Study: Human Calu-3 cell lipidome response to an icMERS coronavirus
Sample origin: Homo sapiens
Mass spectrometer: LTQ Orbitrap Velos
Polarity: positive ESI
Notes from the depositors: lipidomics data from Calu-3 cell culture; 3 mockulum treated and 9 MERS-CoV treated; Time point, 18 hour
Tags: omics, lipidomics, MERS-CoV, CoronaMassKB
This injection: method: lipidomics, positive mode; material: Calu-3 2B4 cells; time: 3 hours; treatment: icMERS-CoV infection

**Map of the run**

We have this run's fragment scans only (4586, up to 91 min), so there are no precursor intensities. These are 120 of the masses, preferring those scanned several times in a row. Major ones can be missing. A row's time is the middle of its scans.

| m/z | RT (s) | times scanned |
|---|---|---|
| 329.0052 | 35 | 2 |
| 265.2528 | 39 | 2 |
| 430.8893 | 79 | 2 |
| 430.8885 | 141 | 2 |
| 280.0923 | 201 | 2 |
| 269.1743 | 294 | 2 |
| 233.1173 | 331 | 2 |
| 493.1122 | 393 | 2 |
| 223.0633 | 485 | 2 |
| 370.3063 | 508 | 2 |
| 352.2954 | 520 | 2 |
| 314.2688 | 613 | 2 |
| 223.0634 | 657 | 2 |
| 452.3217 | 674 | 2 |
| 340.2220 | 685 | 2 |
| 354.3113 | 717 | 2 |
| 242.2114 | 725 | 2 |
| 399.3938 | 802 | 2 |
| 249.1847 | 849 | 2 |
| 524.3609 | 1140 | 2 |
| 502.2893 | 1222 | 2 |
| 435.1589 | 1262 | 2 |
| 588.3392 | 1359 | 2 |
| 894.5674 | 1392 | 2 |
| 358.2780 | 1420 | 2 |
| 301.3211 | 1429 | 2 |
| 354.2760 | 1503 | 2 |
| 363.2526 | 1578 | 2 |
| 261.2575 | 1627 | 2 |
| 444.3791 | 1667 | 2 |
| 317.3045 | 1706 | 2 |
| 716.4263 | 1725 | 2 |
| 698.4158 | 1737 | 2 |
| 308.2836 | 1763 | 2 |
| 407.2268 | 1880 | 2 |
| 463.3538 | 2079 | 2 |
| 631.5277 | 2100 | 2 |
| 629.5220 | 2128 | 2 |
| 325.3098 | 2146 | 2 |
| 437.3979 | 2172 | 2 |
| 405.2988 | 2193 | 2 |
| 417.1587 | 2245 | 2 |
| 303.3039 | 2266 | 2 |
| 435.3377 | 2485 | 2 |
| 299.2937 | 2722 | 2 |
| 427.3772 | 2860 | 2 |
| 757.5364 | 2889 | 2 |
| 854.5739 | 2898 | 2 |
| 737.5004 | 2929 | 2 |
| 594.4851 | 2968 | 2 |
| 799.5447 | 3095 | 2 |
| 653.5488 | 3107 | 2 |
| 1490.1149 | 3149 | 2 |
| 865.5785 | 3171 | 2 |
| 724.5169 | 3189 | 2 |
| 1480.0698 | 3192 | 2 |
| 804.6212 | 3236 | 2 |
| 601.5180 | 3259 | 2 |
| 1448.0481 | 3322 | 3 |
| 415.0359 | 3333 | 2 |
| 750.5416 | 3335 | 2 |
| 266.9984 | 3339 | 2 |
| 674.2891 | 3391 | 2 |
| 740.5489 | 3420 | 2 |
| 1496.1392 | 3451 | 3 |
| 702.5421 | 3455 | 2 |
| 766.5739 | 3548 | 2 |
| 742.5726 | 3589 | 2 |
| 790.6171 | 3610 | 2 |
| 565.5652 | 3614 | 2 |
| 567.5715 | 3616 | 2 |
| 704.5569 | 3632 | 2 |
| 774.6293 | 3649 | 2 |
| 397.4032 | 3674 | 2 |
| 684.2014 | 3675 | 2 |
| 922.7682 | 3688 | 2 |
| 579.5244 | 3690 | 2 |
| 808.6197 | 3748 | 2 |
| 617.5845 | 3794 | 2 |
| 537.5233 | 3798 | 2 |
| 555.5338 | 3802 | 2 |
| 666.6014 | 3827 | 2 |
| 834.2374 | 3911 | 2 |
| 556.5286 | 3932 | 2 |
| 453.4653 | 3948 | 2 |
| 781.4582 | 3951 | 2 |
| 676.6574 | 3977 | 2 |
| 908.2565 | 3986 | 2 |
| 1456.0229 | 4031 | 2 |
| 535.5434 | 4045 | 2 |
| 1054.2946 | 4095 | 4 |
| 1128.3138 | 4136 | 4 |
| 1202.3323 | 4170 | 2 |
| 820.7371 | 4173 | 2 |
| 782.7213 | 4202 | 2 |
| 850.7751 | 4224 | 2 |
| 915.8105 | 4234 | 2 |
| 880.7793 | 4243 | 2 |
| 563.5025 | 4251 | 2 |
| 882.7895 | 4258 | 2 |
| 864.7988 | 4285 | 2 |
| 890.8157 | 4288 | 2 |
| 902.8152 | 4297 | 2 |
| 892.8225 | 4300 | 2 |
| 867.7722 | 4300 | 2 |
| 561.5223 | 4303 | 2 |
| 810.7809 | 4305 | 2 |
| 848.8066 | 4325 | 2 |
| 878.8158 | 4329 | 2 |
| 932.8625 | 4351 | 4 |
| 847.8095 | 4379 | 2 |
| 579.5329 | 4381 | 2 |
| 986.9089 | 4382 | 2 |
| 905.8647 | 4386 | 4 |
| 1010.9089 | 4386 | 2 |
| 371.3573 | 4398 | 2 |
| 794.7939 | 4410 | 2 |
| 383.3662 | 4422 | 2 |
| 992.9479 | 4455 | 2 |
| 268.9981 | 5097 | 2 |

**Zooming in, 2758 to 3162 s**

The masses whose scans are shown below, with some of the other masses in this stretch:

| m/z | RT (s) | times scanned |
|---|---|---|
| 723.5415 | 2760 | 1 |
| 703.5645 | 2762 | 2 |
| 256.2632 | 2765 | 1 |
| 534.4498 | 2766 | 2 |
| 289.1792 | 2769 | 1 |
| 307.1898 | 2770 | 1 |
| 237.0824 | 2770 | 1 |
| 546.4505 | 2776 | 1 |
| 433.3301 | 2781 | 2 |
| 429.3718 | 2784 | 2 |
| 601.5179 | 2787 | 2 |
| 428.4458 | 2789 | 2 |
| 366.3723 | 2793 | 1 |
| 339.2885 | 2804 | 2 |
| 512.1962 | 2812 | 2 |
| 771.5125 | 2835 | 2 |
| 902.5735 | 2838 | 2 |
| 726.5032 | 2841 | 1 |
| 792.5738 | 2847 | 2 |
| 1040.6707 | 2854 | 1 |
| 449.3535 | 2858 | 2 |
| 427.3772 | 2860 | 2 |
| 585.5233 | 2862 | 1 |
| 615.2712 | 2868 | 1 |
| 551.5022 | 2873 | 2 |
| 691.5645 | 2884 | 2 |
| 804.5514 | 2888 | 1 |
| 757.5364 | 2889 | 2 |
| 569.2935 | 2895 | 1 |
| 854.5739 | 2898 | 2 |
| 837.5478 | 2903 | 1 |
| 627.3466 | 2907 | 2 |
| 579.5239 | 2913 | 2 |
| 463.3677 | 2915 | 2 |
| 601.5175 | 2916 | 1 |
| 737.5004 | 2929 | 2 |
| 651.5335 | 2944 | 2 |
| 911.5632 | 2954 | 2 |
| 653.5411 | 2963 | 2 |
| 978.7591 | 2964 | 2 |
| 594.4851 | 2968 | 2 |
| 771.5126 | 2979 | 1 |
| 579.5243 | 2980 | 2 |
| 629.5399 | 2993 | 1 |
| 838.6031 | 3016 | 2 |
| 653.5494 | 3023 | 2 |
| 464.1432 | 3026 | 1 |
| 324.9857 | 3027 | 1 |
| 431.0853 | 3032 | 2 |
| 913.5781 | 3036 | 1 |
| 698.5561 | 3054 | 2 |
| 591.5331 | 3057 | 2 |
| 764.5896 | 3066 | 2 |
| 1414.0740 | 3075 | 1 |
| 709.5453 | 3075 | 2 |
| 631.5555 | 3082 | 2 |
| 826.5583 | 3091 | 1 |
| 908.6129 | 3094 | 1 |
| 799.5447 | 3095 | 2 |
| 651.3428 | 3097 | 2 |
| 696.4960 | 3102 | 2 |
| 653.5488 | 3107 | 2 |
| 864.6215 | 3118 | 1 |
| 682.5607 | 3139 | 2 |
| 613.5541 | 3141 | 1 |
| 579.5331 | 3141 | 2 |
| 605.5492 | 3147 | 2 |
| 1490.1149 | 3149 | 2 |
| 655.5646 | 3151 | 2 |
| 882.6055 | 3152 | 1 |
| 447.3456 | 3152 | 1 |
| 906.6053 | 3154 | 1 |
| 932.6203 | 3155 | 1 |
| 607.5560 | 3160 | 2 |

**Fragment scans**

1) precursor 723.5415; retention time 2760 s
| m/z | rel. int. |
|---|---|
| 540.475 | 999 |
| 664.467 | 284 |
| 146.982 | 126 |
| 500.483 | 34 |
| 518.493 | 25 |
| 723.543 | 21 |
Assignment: A weak lead: SM 34:2;O2, C39H77N2O6P, [M+Na]+.
Fragment ions: 146.982 C2H5NaO4P+; 540.475 C34H63NNaO2+; 664.467 C36H68NNaO6P+; 723.543 precursor

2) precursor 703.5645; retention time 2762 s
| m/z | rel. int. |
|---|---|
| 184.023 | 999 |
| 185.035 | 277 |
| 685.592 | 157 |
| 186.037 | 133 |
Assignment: Tentative composition C39H78N2O6P+. What was isolated is the M+2 isotope of that ion.

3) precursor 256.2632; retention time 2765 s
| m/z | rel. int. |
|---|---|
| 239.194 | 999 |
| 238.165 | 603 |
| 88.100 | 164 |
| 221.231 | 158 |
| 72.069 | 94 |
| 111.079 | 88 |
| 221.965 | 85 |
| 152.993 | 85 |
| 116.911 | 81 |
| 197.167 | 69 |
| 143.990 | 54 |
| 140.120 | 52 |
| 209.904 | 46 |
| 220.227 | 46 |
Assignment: Tentative composition C16H34NO+. A better scan would help confirm this. Much of the strong signal is not assigned to this ion.

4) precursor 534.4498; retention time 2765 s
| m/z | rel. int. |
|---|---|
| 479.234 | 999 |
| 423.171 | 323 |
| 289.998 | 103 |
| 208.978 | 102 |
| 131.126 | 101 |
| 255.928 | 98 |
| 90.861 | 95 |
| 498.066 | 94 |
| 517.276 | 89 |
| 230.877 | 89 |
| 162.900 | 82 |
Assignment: Tentative composition C33H60NO4+. A better scan would help confirm this. Much of the strong signal is not assigned to this ion.

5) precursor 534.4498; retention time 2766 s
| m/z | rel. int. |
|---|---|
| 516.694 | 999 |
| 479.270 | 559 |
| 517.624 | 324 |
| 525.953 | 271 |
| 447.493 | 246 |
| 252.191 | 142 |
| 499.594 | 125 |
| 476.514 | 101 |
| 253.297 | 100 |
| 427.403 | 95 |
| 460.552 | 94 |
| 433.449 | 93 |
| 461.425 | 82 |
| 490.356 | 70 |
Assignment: Tentative composition C33H60NO4+. A better scan would help confirm this. Much of the strong signal is not assigned to this ion.

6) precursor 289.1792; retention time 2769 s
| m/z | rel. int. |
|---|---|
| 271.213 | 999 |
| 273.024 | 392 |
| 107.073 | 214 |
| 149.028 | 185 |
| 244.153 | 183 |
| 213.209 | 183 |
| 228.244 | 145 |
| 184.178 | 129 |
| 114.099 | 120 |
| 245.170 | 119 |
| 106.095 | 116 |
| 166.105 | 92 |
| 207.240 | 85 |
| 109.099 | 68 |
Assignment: Tentative composition C18H25O3+. A better scan would help confirm this. Much of the strong signal is not assigned to this ion.

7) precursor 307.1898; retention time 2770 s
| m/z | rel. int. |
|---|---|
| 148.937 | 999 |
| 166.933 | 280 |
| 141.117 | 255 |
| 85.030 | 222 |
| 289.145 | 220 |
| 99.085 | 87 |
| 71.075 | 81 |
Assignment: Tentative composition C18H27O4+. A better scan would help confirm this. Much of the strong signal is not assigned to this ion.

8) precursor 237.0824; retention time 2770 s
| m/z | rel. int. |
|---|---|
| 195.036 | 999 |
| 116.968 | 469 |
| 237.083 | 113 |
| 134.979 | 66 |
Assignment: Reads as inorganic or metal-containing ion.

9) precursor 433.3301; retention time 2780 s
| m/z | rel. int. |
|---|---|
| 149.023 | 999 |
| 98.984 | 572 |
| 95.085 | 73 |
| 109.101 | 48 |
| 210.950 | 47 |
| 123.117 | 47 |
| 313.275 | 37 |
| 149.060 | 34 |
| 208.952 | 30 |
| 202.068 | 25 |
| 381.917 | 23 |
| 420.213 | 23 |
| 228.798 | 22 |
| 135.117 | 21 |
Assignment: Tentative composition C27H45O4+.
Structure candidates for C27H44O4 [M+H]+, most likely first: 2-O-decyl 1-O-nonyl benzene-1,2-dicarboxylate, CCCCCCCCCCOC(=O)c1ccccc1C(=O)OCCCCCCCCC, p=0.16; none of these, p=0.84
Fragment ions: 95.085 C7H11+; 109.101 C8H13+; 123.117 C9H15+; 149.023 C8H5O3+

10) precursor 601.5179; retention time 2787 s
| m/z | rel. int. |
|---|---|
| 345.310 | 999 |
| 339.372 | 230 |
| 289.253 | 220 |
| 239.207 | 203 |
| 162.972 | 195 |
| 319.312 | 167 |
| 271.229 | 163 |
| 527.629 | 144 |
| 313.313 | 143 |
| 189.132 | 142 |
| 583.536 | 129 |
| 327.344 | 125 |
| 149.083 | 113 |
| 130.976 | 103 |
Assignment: Tentative composition C39H69O4+. Much of the strong signal is not assigned to this ion.

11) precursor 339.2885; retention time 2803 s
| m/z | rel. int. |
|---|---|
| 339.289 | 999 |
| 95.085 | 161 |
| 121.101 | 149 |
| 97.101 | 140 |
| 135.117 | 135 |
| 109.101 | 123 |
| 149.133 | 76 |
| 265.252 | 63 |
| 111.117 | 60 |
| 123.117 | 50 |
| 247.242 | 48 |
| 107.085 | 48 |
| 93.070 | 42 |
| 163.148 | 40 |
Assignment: Ion C21H39O3+, likely [M+H-H2O]+ of C21H40O4; structure open.
Fragment ions: 93.070 C7H9+; 95.085 C7H11+; 97.101 C7H13+; 107.085 C8H11+; 109.101 C8H13+; 111.117 C8H15+; 121.101 C9H13+; 123.117 C9H15+; 135.117 C10H15+; 149.133 C11H17+; 163.148 C12H19+; 247.242 C18H31+; 265.252 C18H33O+; 339.289 precursor

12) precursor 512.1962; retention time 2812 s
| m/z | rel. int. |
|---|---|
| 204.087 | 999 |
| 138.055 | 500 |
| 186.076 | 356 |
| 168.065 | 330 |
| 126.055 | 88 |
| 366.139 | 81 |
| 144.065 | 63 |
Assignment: Tentatively globo-H, CC(=O)NC1C(O)OC(CO)C(O)C1OC1OC(CO)C(O)C(O)C1OC1OC(C)C(O)C(O)C1O or a related isomer (C20H35NO15, [M+H-H2O]+). Likely class: Organooxygen compounds.
Structure candidates for C20H35NO15 [M+H-H2O]+, most likely first: globo-H, CC(=O)NC1C(O)OC(CO)C(O)C1OC1OC(CO)C(O)C(O)C1OC1OC(C)C(O)C(O)C1O, p=0.31; Glycan Le-X Trisaccharide, CC(=O)NC1C(O)OC(CO)C(OC2OC(CO)C(O)C(O)C2O)C1OC1OC(C)C(O)C(O)C1O, p=0.08; Glycan Le-A Trisaccharide, CC(=O)NC1C(O)OC(CO)C(OC2OC(C)C(O)C(O)C2O)C1OC1OC(CO)C(O)C(O)C1O, p=0.06; none of these, p=0.55
Fragment ions: 126.055 C6H8NO2+; 138.055 C7H8NO2+; 144.065 C6H10NO3+; 168.065 C8H10NO3+; 186.076 C8H12NO4+; 204.087 C8H14NO5+; 366.139 C14H24NO10+

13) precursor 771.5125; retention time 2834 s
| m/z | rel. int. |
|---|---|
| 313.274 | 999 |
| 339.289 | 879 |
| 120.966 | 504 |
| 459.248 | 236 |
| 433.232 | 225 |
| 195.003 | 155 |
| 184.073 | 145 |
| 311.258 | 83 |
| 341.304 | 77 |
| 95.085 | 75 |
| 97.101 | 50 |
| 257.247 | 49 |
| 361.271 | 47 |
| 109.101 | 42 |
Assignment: Tentative composition C40H77NaO10P+.
Fragment ions: 95.085 C7H11+; 97.101 C7H13+; 109.101 C8H13+; 195.003 C3H9NaO6P+; 257.247 C16H33O2+; 311.258 C19H35O3+; 313.274 C19H37O3+; 339.289 C21H39O3+; 341.304 C21H41O3+; 361.271 C21H38NaO3+; 433.232 C19H39NaO7P+; 459.248 C21H41NaO7P+

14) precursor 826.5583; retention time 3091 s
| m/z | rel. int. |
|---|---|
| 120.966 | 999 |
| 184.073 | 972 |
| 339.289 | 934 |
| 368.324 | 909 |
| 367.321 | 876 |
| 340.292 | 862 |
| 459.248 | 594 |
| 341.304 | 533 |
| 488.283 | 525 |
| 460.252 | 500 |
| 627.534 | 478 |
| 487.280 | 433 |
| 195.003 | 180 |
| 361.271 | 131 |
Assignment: The ion is C45H81NO10P+. A better scan would help confirm this.

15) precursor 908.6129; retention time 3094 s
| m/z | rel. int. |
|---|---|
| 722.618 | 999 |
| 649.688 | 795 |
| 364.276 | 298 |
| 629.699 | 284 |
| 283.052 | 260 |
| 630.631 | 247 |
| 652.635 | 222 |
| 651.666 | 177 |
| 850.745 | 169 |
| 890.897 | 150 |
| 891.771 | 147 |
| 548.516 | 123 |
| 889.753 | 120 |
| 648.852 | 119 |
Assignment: Tentative composition C47H89NO13P+. What was isolated is the M+2 isotope of that ion.

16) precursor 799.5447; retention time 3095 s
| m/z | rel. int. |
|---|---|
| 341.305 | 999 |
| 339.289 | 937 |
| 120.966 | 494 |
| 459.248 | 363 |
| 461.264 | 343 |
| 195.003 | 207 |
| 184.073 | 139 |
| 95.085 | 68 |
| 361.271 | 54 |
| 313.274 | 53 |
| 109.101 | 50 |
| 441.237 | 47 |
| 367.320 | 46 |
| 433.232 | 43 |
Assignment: Tentative composition C42H81NaO10P+.
Fragment ions: 95.085 C7H11+; 109.101 C8H13+; 195.003 C3H9NaO6P+; 313.274 C19H37O3+; 339.289 C21H39O3+; 341.305 C21H41O3+; 361.271 C21H38NaO3+; 367.320 C23H43O3+; 433.232 C19H39NaO7P+; 441.237 C21H39NaO6P+; 459.248 C21H41NaO7P+; 461.264 C21H43NaO7P+

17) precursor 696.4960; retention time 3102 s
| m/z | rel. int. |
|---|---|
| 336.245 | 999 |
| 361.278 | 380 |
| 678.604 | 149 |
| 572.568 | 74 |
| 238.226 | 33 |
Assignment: Ion C39H71NO7P+, likely [M+H]+ of C39H70NO7P; structure open. A better scan would help confirm this.

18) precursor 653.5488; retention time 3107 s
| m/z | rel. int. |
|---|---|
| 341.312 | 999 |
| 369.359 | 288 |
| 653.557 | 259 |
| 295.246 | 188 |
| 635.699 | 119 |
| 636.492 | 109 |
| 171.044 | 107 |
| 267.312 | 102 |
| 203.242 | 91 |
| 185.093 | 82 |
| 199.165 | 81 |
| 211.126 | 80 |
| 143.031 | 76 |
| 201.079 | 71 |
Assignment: The ion is C43H73O4+. A better scan would help confirm this. Much of the strong signal is not assigned to this ion.

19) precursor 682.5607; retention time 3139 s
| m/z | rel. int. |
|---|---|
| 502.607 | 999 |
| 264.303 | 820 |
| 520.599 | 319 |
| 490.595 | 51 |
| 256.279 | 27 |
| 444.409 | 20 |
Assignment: The ion is C40H76NO7+. A better scan would help confirm this. Much of the strong signal is not assigned to this ion.

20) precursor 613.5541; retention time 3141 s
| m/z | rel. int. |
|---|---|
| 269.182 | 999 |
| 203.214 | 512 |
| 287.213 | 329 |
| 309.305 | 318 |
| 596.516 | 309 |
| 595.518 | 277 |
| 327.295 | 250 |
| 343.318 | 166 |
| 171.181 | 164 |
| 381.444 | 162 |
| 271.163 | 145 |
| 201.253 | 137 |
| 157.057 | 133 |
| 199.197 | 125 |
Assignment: Tentative composition C41H73O3+. A better scan would help confirm this. Much of the strong signal is not assigned to this ion.

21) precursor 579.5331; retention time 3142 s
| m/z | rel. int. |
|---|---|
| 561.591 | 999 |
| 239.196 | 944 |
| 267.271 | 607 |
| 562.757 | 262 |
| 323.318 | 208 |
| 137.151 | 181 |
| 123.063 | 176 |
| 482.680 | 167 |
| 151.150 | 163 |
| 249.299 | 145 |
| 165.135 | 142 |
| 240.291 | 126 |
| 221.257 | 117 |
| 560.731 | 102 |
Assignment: The ion is C37H71O4+. A better scan would help confirm this.

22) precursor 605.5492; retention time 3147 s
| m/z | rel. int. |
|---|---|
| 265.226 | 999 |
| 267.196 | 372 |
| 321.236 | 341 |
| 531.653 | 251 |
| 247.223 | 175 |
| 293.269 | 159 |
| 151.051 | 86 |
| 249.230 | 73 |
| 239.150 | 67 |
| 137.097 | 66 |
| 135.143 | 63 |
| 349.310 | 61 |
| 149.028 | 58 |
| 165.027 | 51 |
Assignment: Tentative composition C39H73O4+. A better scan would help confirm this.

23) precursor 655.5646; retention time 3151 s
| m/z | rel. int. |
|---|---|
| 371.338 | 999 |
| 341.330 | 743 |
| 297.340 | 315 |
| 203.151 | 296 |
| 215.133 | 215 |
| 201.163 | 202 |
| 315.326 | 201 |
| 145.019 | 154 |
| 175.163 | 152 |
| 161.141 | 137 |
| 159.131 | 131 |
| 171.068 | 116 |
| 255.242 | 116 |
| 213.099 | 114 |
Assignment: The ion is C43H75O4+. A better scan would help confirm this. Much of the strong signal is not assigned to this ion.

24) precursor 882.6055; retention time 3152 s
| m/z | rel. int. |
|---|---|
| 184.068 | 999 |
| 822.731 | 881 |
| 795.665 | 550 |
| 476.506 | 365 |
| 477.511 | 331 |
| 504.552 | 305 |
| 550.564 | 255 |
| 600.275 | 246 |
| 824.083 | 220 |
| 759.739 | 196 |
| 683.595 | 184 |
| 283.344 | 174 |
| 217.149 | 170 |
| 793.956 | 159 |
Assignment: Tentative composition C45H89NO13P+. This ion alone may not settle the call. Much of the strong signal is not assigned to this ion.

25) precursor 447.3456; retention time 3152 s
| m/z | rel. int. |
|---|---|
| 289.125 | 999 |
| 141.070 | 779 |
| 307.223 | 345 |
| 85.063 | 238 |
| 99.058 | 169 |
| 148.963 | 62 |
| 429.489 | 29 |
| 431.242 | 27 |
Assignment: Tentative composition C28H47O4+. Much of the strong signal is not assigned to this ion.

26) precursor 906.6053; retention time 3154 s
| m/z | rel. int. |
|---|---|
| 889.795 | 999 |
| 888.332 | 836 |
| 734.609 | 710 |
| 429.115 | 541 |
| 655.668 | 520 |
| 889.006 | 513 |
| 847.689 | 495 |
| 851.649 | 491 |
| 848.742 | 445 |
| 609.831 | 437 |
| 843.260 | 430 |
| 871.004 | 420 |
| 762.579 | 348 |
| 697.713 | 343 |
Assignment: Tentative composition C47H89NO13P+. A better scan would help confirm this. Much of the strong signal is not assigned to this ion.

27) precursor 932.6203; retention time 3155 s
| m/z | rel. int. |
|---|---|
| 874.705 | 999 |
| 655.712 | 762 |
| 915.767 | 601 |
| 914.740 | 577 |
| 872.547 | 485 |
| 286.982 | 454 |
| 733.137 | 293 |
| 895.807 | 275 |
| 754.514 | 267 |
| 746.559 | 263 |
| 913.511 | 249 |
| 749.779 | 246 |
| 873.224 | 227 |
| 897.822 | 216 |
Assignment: Tentative composition C49H91NO13P+. A better scan would help confirm this.

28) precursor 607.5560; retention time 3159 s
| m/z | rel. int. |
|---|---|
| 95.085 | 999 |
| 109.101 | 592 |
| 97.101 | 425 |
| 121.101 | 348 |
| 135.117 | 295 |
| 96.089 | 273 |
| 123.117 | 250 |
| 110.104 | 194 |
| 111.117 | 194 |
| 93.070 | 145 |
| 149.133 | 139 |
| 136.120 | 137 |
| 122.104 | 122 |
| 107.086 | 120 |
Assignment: Low-mass fragments fit 149.133 C11H17+, 135.117 C10H15+, 123.117 C9H15+, 121.101 C9H13+, 111.117 C8H15+, 109.101 C8H13+, 107.086 C8H11+, 97.101 C7H13+, 95.085 C7H11+, 93.070 C7H9+. Ranked ion formulas (unconfirmed): C41H71N2O+ 0.15. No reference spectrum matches.

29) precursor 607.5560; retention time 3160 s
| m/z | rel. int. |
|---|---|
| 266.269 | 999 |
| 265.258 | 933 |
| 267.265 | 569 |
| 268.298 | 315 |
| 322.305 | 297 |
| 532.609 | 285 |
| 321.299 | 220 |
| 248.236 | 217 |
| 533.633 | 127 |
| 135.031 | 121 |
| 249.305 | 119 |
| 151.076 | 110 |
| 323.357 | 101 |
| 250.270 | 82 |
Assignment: Low-mass fragments fit 151.076 C9H11O2+. No formula scored well. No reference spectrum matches.

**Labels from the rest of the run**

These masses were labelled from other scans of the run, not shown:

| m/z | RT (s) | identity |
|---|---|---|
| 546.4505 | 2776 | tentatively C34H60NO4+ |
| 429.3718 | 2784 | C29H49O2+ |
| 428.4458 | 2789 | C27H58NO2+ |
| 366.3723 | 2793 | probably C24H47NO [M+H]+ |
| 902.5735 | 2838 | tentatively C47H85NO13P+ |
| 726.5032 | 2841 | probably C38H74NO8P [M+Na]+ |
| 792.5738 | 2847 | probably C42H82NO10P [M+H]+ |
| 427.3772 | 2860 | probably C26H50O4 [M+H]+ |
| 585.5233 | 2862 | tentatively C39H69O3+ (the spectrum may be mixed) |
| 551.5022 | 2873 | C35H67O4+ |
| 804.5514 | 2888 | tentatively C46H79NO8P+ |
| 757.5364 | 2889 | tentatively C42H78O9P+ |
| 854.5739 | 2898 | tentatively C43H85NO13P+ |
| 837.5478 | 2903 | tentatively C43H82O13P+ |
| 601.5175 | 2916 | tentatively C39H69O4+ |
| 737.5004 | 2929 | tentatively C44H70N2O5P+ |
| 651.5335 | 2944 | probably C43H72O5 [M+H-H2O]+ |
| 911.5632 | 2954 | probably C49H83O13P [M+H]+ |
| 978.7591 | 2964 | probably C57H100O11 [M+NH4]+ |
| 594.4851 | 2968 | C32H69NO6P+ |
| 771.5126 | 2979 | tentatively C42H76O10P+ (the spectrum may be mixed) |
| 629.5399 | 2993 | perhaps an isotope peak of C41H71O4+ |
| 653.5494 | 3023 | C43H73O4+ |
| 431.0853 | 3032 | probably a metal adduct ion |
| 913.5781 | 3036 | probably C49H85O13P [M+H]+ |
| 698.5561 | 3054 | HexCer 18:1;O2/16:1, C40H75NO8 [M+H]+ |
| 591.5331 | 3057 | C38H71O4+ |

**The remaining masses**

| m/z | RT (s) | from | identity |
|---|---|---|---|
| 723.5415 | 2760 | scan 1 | tentatively SM 34:2;O2, C39H77N2O6P [M+Na]+ |
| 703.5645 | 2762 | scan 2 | perhaps an isotope peak of C39H78N2O6P+ |
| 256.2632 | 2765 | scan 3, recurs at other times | tentatively C16H34NO+ (the spectrum may be mixed) (perhaps background, or a peak's tail) |
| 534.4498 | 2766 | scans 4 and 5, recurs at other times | tentatively C33H60NO4+ (the spectrum may be mixed) (perhaps background, or a peak's tail) |
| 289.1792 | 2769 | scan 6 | tentatively C18H25O3+ (the spectrum may be mixed) |
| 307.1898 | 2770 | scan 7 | tentatively C18H27O4+ (the spectrum may be mixed) |
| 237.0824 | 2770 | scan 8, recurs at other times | probably an inorganic or metal-containing ion (perhaps background, or a peak's tail) |
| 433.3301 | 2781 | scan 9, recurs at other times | tentatively C27H45O4+ (perhaps background, or a peak's tail) |
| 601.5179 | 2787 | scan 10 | tentatively C39H69O4+ (the spectrum may be mixed) |
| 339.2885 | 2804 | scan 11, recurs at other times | probably C21H40O4 [M+H-H2O]+ (perhaps background, or a peak's tail) |
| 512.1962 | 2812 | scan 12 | tentatively globo-H or an isomer, C20H35NO15 [M+H-H2O]+ |
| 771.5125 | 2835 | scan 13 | tentatively C40H77NaO10P+ |
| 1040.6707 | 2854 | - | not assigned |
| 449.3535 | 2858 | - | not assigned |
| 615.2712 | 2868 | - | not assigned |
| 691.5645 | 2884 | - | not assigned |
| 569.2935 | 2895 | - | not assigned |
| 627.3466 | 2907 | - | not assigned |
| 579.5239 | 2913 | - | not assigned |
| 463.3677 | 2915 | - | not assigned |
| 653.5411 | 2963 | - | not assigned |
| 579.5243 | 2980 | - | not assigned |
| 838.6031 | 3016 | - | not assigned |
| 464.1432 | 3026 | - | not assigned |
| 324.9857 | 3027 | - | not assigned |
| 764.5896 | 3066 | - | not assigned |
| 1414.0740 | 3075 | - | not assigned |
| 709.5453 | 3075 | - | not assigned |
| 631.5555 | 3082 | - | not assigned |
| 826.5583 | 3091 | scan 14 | probably C45H81NO10P+ |
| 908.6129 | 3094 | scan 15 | perhaps an isotope peak of C47H89NO13P+ |
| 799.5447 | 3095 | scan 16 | tentatively C42H81NaO10P+ |
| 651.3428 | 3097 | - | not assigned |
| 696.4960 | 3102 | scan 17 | probably C39H70NO7P [M+H]+ |
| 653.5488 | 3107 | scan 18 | probably C43H73O4+ (the spectrum may be mixed) |
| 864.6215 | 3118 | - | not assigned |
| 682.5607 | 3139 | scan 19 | probably C40H76NO7+ (the spectrum may be mixed) |
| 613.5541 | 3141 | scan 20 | tentatively C41H73O3+ (the spectrum may be mixed) |
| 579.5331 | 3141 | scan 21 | probably C37H71O4+ |
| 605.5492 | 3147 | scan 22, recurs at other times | tentatively C39H73O4+ (perhaps background, or a peak's tail) |
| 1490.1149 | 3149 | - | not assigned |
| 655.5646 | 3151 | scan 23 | probably C43H75O4+ (the spectrum may be mixed) |
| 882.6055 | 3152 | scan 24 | tentatively C45H89NO13P+ (the spectrum may be mixed) |
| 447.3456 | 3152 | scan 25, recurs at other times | tentatively C28H47O4+ (the spectrum may be mixed) (perhaps background, or a peak's tail) |
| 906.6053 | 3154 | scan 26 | tentatively C47H89NO13P+ (the spectrum may be mixed) |
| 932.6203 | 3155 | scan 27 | tentatively C49H91NO13P+ |
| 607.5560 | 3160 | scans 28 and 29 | not assigned |